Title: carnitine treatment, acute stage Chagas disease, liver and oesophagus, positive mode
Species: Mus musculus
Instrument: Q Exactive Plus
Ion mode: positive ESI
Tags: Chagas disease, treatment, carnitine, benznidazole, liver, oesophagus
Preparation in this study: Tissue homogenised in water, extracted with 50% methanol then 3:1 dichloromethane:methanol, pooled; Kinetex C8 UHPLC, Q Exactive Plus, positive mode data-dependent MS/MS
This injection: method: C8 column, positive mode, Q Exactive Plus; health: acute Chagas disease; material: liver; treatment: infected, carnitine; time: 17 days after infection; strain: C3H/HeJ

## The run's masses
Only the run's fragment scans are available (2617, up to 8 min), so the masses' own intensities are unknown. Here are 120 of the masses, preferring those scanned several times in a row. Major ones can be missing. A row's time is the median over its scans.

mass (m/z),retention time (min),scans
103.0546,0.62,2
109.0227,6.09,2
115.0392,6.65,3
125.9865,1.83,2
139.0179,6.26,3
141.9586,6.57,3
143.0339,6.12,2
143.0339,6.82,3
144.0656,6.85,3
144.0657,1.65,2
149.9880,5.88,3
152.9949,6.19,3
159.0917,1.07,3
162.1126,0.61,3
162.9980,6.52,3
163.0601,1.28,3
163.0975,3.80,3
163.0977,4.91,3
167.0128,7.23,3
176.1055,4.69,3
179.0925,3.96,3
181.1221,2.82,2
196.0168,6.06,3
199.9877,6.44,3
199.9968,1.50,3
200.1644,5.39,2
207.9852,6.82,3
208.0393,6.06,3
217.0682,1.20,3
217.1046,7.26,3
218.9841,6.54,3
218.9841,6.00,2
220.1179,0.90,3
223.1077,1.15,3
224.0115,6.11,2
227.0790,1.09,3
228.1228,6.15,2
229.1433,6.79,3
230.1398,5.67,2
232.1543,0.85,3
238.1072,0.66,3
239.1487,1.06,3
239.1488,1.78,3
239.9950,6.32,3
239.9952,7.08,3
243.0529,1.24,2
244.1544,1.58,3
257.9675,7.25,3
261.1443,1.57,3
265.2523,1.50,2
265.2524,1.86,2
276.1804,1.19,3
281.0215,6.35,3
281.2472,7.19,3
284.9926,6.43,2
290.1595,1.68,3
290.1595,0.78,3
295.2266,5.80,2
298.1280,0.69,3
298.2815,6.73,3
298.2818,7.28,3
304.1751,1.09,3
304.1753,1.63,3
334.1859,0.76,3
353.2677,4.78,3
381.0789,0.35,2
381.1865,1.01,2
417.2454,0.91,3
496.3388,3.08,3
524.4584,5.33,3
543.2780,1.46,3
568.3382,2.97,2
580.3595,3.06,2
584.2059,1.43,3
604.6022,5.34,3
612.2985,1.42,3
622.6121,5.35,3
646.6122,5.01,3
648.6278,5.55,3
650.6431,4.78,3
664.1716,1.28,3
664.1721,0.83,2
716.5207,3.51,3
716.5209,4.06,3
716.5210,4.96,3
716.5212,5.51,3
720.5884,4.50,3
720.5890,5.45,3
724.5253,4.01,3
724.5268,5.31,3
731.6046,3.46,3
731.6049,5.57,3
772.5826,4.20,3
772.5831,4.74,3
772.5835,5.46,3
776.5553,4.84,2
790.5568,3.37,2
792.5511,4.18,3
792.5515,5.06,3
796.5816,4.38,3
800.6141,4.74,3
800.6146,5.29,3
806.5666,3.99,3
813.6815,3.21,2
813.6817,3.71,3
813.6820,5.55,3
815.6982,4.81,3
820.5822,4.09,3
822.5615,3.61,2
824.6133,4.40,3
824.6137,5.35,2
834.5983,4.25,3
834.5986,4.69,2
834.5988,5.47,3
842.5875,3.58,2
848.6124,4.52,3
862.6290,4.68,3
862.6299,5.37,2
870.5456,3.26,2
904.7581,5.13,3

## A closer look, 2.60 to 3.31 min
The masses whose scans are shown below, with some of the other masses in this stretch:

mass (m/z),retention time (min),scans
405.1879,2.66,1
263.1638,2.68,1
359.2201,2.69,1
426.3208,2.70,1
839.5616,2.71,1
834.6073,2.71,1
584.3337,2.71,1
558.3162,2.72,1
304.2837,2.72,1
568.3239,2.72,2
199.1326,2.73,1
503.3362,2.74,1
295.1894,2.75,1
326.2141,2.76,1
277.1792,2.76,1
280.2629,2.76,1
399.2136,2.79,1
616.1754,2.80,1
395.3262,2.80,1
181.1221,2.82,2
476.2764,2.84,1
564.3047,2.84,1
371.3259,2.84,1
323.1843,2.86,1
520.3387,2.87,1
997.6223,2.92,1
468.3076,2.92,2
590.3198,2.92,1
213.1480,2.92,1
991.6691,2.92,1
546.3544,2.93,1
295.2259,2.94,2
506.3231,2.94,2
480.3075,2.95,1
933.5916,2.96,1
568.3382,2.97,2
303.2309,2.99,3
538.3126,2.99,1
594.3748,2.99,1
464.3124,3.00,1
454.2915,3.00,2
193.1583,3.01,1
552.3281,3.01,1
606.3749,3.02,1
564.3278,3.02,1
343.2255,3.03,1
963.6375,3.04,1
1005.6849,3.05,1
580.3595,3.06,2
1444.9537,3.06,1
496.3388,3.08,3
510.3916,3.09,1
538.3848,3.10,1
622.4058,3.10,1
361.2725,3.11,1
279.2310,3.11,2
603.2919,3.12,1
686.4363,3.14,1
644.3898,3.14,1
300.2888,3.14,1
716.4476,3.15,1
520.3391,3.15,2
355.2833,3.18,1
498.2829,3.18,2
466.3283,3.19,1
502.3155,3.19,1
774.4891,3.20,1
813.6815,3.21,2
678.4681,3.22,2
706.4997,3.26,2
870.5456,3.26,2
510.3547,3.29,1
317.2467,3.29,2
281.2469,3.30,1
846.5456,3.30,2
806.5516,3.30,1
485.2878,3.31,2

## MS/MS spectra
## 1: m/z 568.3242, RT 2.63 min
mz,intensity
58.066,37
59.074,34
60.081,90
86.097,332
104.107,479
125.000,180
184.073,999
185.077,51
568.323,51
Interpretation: A weak lead: PC 18:1;O2, C26H50NO10P, [M+H]+.
Annotated peaks:
- 60.081 C3H10N+
- 86.097 C5H12N+
- 104.107 C5H14NO+
- 125.000 C2H6O4P+
- 184.073 C5H15NO4P+
- 568.323 C26H51NO10P+ (precursor)

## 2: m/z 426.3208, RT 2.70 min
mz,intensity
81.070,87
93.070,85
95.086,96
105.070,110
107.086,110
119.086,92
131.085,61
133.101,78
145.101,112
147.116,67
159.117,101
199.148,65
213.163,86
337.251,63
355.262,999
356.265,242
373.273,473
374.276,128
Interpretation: Putatively cholic acid (C24H40O5, [M+NH4]+): C12CCC(C(C)CCC(=O)O)C1(C)C(O)CC1C2C(O)CC2CC(O)CCC21C. (Lipids and lipid-like molecules / Steroids and steroid derivatives).
Annotated peaks:
- 81.070 C6H9+
- 93.070 C7H9+
- 95.086 C7H11+
- 105.070 C8H9+
- 107.086 C8H11+
- 119.086 C9H11+
- 131.085 C10H11+
- 133.101 C10H13+
- 145.101 C11H13+
- 147.116 C11H15+
- 159.117 C12H15+
- 199.148 C15H19+
- 213.163 C16H21+
- 355.262 C24H35O2+
- 373.273 C24H37O3+ (2 H2O + NH3 lost)

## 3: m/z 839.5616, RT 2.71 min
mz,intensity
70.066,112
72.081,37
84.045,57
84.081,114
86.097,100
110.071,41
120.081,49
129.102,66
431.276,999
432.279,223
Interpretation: Elutes with scan 2, and together they fit one molecule, C24H40O5, as [M+NH4]+ there and [2M+Na]+ here. Without that clue: Small ions: 86.097 C5H12N+, 84.081 C5H10N+, 84.045 C4H6NO+, 70.066 C4H8N+.

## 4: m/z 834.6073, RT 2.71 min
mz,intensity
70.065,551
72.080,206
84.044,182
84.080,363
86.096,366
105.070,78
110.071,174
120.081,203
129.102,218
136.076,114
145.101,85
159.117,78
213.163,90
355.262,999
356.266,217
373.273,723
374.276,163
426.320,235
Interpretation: Appears at about the same time as scan 2, and together they fit one molecule, C24H40O5, as [M+NH4]+ there and [2M+NH4]+ here. [2M+NH4]+ of C24H40O5; best candidate, uncertain: cholic acid, CC(CCC(=O)O)C1CCC2C3C(O)CC4CC(O)CCC4(C)C3CC(O)C12C. Likely class: Steroids and steroid derivatives. This ion alone may not settle the call.
Annotated peaks:
- 70.065 C4H8N+
- 72.080 C4H10N+
- 84.044 C4H6NO+
- 84.080 C5H10N+
- 86.096 C5H12N+
- 105.070 C8H9+
- 120.081 C8H10N+
- 136.076 C8H10NO+
- 145.101 C11H13+
- 159.117 C12H15+
- 213.163 C16H21+
- 355.262 C24H35O2+
- 373.273 C24H37O3+
- 426.320 C24H44NO5+

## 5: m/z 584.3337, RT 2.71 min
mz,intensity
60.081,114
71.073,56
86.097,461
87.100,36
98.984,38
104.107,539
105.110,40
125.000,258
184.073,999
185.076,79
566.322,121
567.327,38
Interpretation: A weak lead: LPC 22:6;O, C30H50NO8P, [M+H]+.
Annotated peaks:
- 60.081 C3H10N+
- 86.097 C5H12N+
- 104.107 C5H14NO+
- 125.000 C2H6O4P+
- 184.073 C5H15NO4P+
- 566.322 C30H49NO7P+ (H2O lost)

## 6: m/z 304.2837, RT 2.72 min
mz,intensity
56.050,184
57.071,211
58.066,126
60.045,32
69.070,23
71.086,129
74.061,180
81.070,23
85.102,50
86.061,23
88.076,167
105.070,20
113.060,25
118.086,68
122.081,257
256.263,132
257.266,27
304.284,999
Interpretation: Composition C17H38NO3+; not identified further. Likely class: Organonitrogen compounds.
Annotated peaks:
- 56.050 C3H6N+
- 57.071 C4H9+
- 58.066 C3H8N+
- 60.045 C2H6NO+
- 69.070 C5H9+
- 71.086 C5H11+
- 74.061 C3H8NO+
- 81.070 C6H9+
- 85.102 C6H13+
- 86.061 C4H8NO+
- 88.076 C4H10NO+
- 105.070 C8H9+
- 113.060 C6H9O2+
- 118.086 C5H12NO2+
- 122.081 C4H12NO3+
- 256.263 C16H34NO+ (CH4O2 lost)
- 304.284 C17H38NO3+ (precursor)

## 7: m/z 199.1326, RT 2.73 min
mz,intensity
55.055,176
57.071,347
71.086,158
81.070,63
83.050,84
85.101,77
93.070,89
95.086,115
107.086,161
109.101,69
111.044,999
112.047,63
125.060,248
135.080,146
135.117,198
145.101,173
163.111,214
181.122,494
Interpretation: Composition C11H19O3+; not identified further.
Annotated peaks:
- 55.055 C4H7+
- 57.071 C4H9+
- 71.086 C5H11+
- 81.070 C6H9+
- 83.050 C5H7O+
- 85.101 C6H13+
- 93.070 C7H9+
- 95.086 C7H11+
- 107.086 C8H11+ (C3H8O3 lost)
- 109.101 C8H13+ (C3H6O3 lost)
- 111.044 C6H7O2+ (C5H12O lost)
- 125.060 C7H9O2+ (C4H10O lost)
- 135.080 C9H11O+
- 135.117 C10H15+ (CH2O2 + H2O lost)
- 145.101 C11H13+ (3 H2O lost)
- 163.111 C11H15O+ (2 H2O lost)
- 181.122 C11H17O2+ (H2O lost)

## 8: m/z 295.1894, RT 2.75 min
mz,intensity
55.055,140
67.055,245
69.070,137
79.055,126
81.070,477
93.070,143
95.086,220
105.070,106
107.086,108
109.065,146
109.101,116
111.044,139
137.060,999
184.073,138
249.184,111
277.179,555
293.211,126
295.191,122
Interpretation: Composition C17H27O4+; not identified further.
Annotated peaks:
- 55.055 C4H7+
- 67.055 C5H7+
- 69.070 C5H9+
- 79.055 C6H7+
- 81.070 C6H9+
- 93.070 C7H9+
- 95.086 C7H11+
- 105.070 C8H9+
- 107.086 C8H11+
- 109.065 C7H9O+
- 109.101 C8H13+
- 111.044 C6H7O2+
- 137.060 C8H9O2+
- 249.184 C16H25O2+ (CH2O2 lost)
- 277.179 C17H25O3+ (H2O lost)
- 295.191 C17H27O4+ (precursor)

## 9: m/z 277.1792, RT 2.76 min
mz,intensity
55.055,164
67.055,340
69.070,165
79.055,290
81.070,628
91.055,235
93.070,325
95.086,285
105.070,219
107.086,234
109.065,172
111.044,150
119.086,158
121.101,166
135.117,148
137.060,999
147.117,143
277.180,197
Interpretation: Composition C17H25O3+; not identified further.
Annotated peaks:
- 55.055 C4H7+
- 67.055 C5H7+
- 69.070 C5H9+
- 79.055 C6H7+
- 81.070 C6H9+
- 91.055 C7H7+
- 93.070 C7H9+
- 95.086 C7H11+
- 105.070 C8H9+
- 107.086 C8H11+
- 109.065 C7H9O+
- 111.044 C6H7O2+
- 119.086 C9H11+
- 121.101 C9H13+
- 135.117 C10H15+
- 137.060 C8H9O2+
- 147.117 C11H15+
- 277.180 C17H25O3+ (precursor)

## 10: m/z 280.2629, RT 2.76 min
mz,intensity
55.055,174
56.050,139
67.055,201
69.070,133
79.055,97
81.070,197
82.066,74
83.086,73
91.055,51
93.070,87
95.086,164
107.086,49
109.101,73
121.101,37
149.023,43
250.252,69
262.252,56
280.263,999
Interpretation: Composition C18H34NO+; not identified further.
Annotated peaks:
- 55.055 C4H7+
- 56.050 C3H6N+
- 67.055 C5H7+
- 69.070 C5H9+
- 79.055 C6H7+
- 81.070 C6H9+
- 82.066 C5H8N+
- 83.086 C6H11+
- 91.055 C7H7+
- 93.070 C7H9+
- 95.086 C7H11+
- 107.086 C8H11+
- 109.101 C8H13+
- 121.101 C9H13+
- 262.252 C18H32N+ (H2O lost)
- 280.263 C18H34NO+ (precursor)

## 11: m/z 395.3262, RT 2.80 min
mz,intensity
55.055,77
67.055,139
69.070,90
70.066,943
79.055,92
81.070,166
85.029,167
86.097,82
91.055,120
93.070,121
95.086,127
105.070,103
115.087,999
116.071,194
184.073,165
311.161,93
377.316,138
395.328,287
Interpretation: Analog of FA 18:2 amide of lysine; mass difference -14.0157, -CH2. Formula C23H42N2O3, [M+H]+. Treat the relationship as a lead only.
Annotated peaks:
- 67.055 C5H7+
- 69.070 C5H9+
- 70.066 C4H8N+
- 79.055 C6H7+
- 81.070 C6H9+
- 91.055 C7H7+
- 93.070 C7H9+
- 95.086 C7H11+
- 105.070 C8H9+
- 115.087 C5H11N2O+
- 116.071 C5H10NO2+
- 377.316 C23H41N2O2+ (H2O lost)
- 395.328 C23H43N2O3+ (precursor)

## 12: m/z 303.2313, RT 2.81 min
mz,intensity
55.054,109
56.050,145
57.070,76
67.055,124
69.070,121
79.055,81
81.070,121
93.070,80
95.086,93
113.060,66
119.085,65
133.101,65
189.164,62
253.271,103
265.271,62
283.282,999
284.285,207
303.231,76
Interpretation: Tentative composition C20H31O2+. Much of the strong signal is not assigned to this ion.

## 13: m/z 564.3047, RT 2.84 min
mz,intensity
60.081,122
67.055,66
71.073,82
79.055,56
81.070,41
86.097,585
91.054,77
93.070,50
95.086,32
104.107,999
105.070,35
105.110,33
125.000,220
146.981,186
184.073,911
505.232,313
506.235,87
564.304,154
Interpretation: Composition C28H48NNaO7P+; not identified further. Likely class: Glycerophospholipids.
Annotated peaks:
- 60.081 C3H10N+
- 67.055 C5H7+
- 79.055 C6H7+
- 81.070 C6H9+
- 86.097 C5H12N+
- 91.054 C7H7+
- 93.070 C7H9+
- 104.107 C5H14NO+
- 146.981 C2H5NaO4P+
- 505.232 C25H39NaO7P+ (C3H9N lost)
- 564.304 C28H48NNaO7P+ (precursor)

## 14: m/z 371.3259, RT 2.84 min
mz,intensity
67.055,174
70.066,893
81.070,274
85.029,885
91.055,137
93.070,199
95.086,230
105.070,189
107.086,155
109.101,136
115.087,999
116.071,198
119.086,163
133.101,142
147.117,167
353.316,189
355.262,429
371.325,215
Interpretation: Composition C21H43N2O3+; not identified further. Likely class: Carboxylic acids and derivatives.
Annotated peaks:
- 67.055 C5H7+
- 70.066 C4H8N+
- 81.070 C6H9+
- 85.029 C4H5O2+
- 91.055 C7H7+
- 93.070 C7H9+
- 95.086 C7H11+
- 105.070 C8H9+
- 107.086 C8H11+
- 109.101 C8H13+
- 115.087 C5H11N2O+
- 116.071 C5H10NO2+
- 119.086 C9H11+
- 133.101 C10H13+
- 147.117 C11H15+
- 353.316 C21H41N2O2+ (H2O lost)
- 371.325 C21H43N2O3+ (precursor)

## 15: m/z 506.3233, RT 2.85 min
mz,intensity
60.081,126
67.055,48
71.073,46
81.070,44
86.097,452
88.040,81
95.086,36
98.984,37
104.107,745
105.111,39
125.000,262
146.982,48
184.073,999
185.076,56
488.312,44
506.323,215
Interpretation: Likely formula C25H48NO7P ([M+H]+, ion C25H49NO7P+). Likely class: Glycerophospholipids.
Annotated peaks:
- 60.081 C3H10N+
- 67.055 C5H7+
- 81.070 C6H9+
- 86.097 C5H12N+
- 88.040 C3H6NO2+
- 104.107 C5H14NO+
- 125.000 C2H6O4P+
- 184.073 C5H15NO4P+
- 488.312 C25H47NO6P+ (H2O lost)
- 506.323 C25H49NO7P+ (precursor)

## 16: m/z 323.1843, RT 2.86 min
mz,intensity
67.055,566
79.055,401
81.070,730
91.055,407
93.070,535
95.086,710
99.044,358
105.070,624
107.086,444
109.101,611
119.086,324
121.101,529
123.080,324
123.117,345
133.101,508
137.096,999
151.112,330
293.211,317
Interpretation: Tentative composition C18H27O5+.
Annotated peaks:
- 67.055 C5H7+
- 79.055 C6H7+
- 81.070 C6H9+
- 91.055 C7H7+
- 93.070 C7H9+
- 95.086 C7H11+
- 99.044 C5H7O2+
- 105.070 C8H9+
- 107.086 C8H11+
- 109.101 C8H13+
- 119.086 C9H11+
- 121.101 C9H13+
- 123.080 C8H11O+
- 123.117 C9H15+
- 133.101 C10H13+
- 137.096 C9H13O+
- 151.112 C10H15O+

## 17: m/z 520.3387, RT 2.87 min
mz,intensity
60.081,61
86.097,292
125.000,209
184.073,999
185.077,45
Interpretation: [M+H]+ of LPC 18:2, C26H50NO7P (rule-based lipid annotation). The chain is known only by its carbons and double bonds.
Annotated peaks:
- 60.081 C3H10N+
- 86.097 C5H12N+
- 125.000 C2H6O4P+
- 184.073 C5H15NO4P+

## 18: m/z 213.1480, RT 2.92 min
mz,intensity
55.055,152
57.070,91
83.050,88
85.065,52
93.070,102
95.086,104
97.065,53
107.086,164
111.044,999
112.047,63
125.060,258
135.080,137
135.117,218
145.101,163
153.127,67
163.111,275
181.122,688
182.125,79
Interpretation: Composition C12H21O3+; not identified further.
Annotated peaks:
- 55.055 C4H7+
- 57.070 C4H9+
- 83.050 C5H7O+
- 85.065 C5H9O+
- 93.070 C7H9+
- 95.086 C7H11+
- 97.065 C6H9O+
- 107.086 C8H11+
- 111.044 C6H7O2+
- 125.060 C7H9O2+ (C5H12O lost)
- 135.080 C9H11O+
- 135.117 C10H15+ (C2H6O3 lost)
- 145.101 C11H13+
- 153.127 C10H17O+ (C2H4O2 lost)
- 163.111 C11H15O+
- 181.122 C11H17O2+ (CH4O lost)

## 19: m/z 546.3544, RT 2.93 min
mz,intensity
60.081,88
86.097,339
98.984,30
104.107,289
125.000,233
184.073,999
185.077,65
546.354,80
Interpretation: Fragments are those of a lysophosphatidylcholine. Mass fits LPC 20:3, C28H52NO7P, as [M+H]+. The chain is known only by its carbons and double bonds.
Annotated peaks:
- 60.081 C3H10N+
- 86.097 C5H12N+
- 104.107 C5H14NO+
- 125.000 C2H6O4P+
- 184.073 C5H15NO4P+
- 546.354 C28H53NO7P+ (precursor)

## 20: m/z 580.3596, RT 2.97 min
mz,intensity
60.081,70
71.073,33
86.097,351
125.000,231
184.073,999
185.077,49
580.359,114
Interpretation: Likely formula C28H54NO9P ([M+H]+, ion C28H55NO9P+). Likely class: Glycerophospholipids.
Annotated peaks:
- 60.081 C3H10N+
- 86.097 C5H12N+
- 125.000 C2H6O4P+
- 184.073 C5H15NO4P+
- 580.359 C28H55NO9P+ (precursor)

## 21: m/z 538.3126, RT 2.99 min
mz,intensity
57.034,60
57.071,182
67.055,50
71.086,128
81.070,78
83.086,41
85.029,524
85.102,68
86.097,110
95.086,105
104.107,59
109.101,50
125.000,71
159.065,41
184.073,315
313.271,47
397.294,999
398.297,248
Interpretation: Composition C25H49NO9P+; not identified further. Likely class: Glycerophospholipids.
Annotated peaks:
- 57.034 C3H5O+
- 57.071 C4H9+
- 67.055 C5H7+
- 71.086 C5H11+
- 81.070 C6H9+
- 83.086 C6H11+
- 85.029 C4H5O2+
- 85.102 C6H13+
- 86.097 C5H12N+
- 95.086 C7H11+
- 104.107 C5H14NO+
- 109.101 C8H13+
- 125.000 C2H6O4P+
- 159.065 C7H11O4+
- 184.073 C5H15NO4P+
- 397.294 C23H41O5+

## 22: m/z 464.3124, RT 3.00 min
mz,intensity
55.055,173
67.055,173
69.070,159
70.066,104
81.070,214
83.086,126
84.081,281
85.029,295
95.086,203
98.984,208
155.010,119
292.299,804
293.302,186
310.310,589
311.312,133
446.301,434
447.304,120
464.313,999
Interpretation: Composition C23H47NO6P+; not identified further. Likely class: Glycerophospholipids.
Annotated peaks:
- 55.055 C4H7+
- 67.055 C5H7+
- 69.070 C5H9+
- 70.066 C4H8N+
- 81.070 C6H9+
- 83.086 C6H11+
- 84.081 C5H10N+
- 85.029 C4H5O2+
- 95.086 C7H11+
- 98.984 H4O4P+
- 155.010 C3H8O5P+
- 292.299 C20H38N+
- 310.310 C20H40NO+
- 464.313 C23H47NO6P+ (precursor)

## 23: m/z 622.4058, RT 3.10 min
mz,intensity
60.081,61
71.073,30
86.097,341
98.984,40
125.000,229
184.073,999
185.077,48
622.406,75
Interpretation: Likely formula C31H61NO9P ([M]+, ion C31H61NO9P+). Likely class: Glycerophospholipids.
Annotated peaks:
- 60.081 C3H10N+
- 86.097 C5H12N+
- 98.984 H4O4P+
- 125.000 C2H6O4P+
- 184.073 C5H15NO4P+
- 622.406 C31H61NO9P+ (precursor)

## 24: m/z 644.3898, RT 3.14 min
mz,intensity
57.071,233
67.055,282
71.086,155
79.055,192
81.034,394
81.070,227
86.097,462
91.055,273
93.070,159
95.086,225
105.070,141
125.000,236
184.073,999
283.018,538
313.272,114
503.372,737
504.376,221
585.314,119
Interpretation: Tentative composition C31H60NNaO9P+. Likely class: Glycerophospholipids. This ion alone may not settle the call.
Annotated peaks:
- 57.071 C4H9+
- 67.055 C5H7+
- 71.086 C5H11+
- 79.055 C6H7+
- 81.034 C5H5O+
- 81.070 C6H9+
- 86.097 C5H12N+
- 91.055 C7H7+
- 93.070 C7H9+
- 95.086 C7H11+
- 105.070 C8H9+
- 503.372 C29H52NaO5+

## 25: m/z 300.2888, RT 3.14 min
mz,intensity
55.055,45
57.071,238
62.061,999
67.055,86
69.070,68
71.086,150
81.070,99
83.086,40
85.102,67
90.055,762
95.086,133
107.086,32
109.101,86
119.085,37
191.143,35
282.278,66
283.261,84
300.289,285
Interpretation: Level 3: NAE 16:0 | C18H37NO2 | [M+H]+.
Annotated peaks:
- 55.055 C4H7+
- 57.071 C4H9+
- 62.061 C2H8NO+
- 67.055 C5H7+
- 69.070 C5H9+
- 71.086 C5H11+
- 81.070 C6H9+
- 83.086 C6H11+
- 85.102 C6H13+
- 90.055 C3H8NO2+
- 95.086 C7H11+
- 109.101 C8H13+
- 282.278 C18H36NO+ (H2O lost)
- 300.289 C18H38NO2+ (precursor)

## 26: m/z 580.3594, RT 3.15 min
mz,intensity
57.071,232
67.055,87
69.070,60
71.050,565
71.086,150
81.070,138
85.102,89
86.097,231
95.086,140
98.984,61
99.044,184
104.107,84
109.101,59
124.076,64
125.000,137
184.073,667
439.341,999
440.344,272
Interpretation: Composition C28H55NO9P+; not identified further. Likely class: Glycerophospholipids.
Annotated peaks:
- 57.071 C4H9+
- 67.055 C5H7+
- 69.070 C5H9+
- 71.050 C4H7O+
- 71.086 C5H11+
- 81.070 C6H9+
- 85.102 C6H13+
- 86.097 C5H12N+
- 95.086 C7H11+
- 98.984 H4O4P+
- 99.044 C5H7O2+
- 104.107 C5H14NO+
- 109.101 C8H13+
- 124.076 C7H10NO+
- 125.000 C2H6O4P+
- 184.073 C5H15NO4P+
- 439.341 C26H47O5+

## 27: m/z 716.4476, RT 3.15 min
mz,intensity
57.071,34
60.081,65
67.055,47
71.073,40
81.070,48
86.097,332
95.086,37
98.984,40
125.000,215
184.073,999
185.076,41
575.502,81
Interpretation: Composition C35H68NNaO10P+; not identified further. This ion alone may not settle the call.
Annotated peaks:
- 60.081 C3H10N+
- 67.055 C5H7+
- 81.070 C6H9+
- 86.097 C5H12N+

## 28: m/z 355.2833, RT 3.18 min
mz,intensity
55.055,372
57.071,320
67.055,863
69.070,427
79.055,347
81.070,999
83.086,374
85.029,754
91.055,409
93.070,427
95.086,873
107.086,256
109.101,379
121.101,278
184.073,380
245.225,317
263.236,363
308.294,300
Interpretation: Formula only (level 4): C21H38O4, [M+H]+.
Annotated peaks:
- 55.055 C4H7+
- 57.071 C4H9+
- 67.055 C5H7+
- 69.070 C5H9+
- 79.055 C6H7+
- 81.070 C6H9+
- 83.086 C6H11+
- 85.029 C4H5O2+
- 91.055 C7H7+
- 93.070 C7H9+
- 95.086 C7H11+
- 107.086 C8H11+
- 109.101 C8H13+
- 121.101 C9H13+
- 263.236 C18H31O+ (C3H8O3 lost)

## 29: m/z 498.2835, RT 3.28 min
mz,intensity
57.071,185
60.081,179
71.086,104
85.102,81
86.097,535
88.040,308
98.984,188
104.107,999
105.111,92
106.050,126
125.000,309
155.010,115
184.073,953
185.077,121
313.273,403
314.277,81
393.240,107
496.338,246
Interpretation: A weak lead: LPS 16:0, C22H44NO9P, [M+H]+.
Annotated peaks:
- 57.071 C4H9+
- 60.081 C3H10N+
- 71.086 C5H11+
- 85.102 C6H13+
- 86.097 C5H12N+
- 88.040 C3H6NO2+
- 98.984 H4O4P+
- 104.107 C5H14NO+
- 106.050 C3H8NO3+
- 125.000 C2H6O4P+
- 155.010 C3H8O5P+
- 184.073 C5H15NO4P+
- 393.240 C19H38O6P+

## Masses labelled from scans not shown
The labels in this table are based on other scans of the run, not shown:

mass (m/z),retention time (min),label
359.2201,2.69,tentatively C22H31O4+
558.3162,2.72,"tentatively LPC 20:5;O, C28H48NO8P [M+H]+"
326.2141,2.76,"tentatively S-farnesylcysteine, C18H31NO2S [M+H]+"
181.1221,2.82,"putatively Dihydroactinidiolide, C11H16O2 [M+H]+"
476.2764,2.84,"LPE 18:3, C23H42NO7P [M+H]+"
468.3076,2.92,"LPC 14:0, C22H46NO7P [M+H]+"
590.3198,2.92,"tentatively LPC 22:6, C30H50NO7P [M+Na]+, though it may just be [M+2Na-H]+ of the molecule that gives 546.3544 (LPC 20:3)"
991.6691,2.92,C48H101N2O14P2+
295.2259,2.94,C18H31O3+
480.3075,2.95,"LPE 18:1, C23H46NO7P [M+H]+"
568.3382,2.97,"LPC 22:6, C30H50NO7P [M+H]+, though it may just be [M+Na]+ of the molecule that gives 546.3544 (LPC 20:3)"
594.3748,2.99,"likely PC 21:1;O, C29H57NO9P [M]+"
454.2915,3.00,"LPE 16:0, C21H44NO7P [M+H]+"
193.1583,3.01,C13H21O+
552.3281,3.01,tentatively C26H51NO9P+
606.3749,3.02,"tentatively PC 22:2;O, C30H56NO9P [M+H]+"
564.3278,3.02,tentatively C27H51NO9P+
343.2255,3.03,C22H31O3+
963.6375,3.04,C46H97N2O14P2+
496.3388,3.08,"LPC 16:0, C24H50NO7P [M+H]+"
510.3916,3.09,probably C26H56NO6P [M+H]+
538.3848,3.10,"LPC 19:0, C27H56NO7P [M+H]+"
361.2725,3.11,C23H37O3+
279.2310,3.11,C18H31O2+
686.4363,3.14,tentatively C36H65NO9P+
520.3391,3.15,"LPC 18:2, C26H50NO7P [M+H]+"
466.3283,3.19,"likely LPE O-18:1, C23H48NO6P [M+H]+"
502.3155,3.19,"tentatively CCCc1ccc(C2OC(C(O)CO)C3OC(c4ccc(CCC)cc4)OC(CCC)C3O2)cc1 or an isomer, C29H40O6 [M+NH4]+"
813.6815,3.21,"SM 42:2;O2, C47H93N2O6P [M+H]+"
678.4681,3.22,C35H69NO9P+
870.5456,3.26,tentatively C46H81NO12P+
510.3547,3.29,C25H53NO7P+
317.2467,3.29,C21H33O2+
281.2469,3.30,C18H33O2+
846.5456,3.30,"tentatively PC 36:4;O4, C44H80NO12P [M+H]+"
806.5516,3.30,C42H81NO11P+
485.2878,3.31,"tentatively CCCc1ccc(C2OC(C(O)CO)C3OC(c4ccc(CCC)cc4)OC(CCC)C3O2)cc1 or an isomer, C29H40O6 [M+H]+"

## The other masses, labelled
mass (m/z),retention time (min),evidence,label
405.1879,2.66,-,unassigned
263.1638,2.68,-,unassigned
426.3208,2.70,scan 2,"putatively cholic acid, C24H40O5 [M+NH4]+"
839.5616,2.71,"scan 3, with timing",probably [2M+Na]+ of the molecule that gives 426.3208 (putatively cholic acid)
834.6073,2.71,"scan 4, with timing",probably [2M+NH4]+ of the molecule that gives 426.3208 (putatively cholic acid)
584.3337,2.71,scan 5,"tentatively LPC 22:6;O, C30H50NO8P [M+H]+"
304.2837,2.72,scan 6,C17H38NO3+
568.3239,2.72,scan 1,"tentatively PC 18:1;O2, C26H50NO10P [M+H]+"
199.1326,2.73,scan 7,C11H19O3+
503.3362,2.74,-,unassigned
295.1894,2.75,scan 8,C17H27O4+
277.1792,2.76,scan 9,C17H25O3+
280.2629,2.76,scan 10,C18H34NO+
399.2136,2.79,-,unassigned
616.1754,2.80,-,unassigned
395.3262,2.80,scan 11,probably C23H42N2O3 [M+H]+
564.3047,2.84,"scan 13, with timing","C28H48NNaO7P+, though it may just be [M+2Na-H]+ of the molecule that gives 520.3387 (LPC 18:2)"
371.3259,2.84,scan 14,C21H43N2O3+
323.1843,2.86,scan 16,tentatively C18H27O5+
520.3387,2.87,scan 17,"LPC 18:2, C26H50NO7P [M+H]+"
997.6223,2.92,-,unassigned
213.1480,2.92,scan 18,C12H21O3+
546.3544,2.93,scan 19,"LPC 20:3, C28H52NO7P [M+H]+"
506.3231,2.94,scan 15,probably C25H48NO7P [M+H]+
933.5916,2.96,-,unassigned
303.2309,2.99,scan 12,tentatively C20H31O2+ (the spectrum may be mixed)
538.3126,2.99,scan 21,C25H49NO9P+
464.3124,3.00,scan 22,C23H47NO6P+
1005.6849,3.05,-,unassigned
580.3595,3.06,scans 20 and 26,probably C28H54NO9P [M+H]+
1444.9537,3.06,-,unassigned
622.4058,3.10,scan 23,probably C31H61NO9P [M]+
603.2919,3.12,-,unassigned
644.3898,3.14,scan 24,tentatively C31H60NNaO9P+
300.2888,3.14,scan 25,"NAE 16:0, C18H37NO2 [M+H]+"
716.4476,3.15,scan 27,probably C35H68NNaO10P+
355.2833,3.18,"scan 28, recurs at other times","probably C21H38O4 [M+H]+ (perhaps background, or a peak's tail)"
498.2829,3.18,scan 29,"tentatively LPS 16:0, C22H44NO9P [M+H]+"
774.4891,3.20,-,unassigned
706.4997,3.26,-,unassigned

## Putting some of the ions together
- At 2.70 min, 3 masses probably come from one molecule, putatively cholic acid (C24H40O5): 426.3208 [M+NH4]+, 839.5616 [2M+Na]+ and 834.6073 [2M+NH4]+.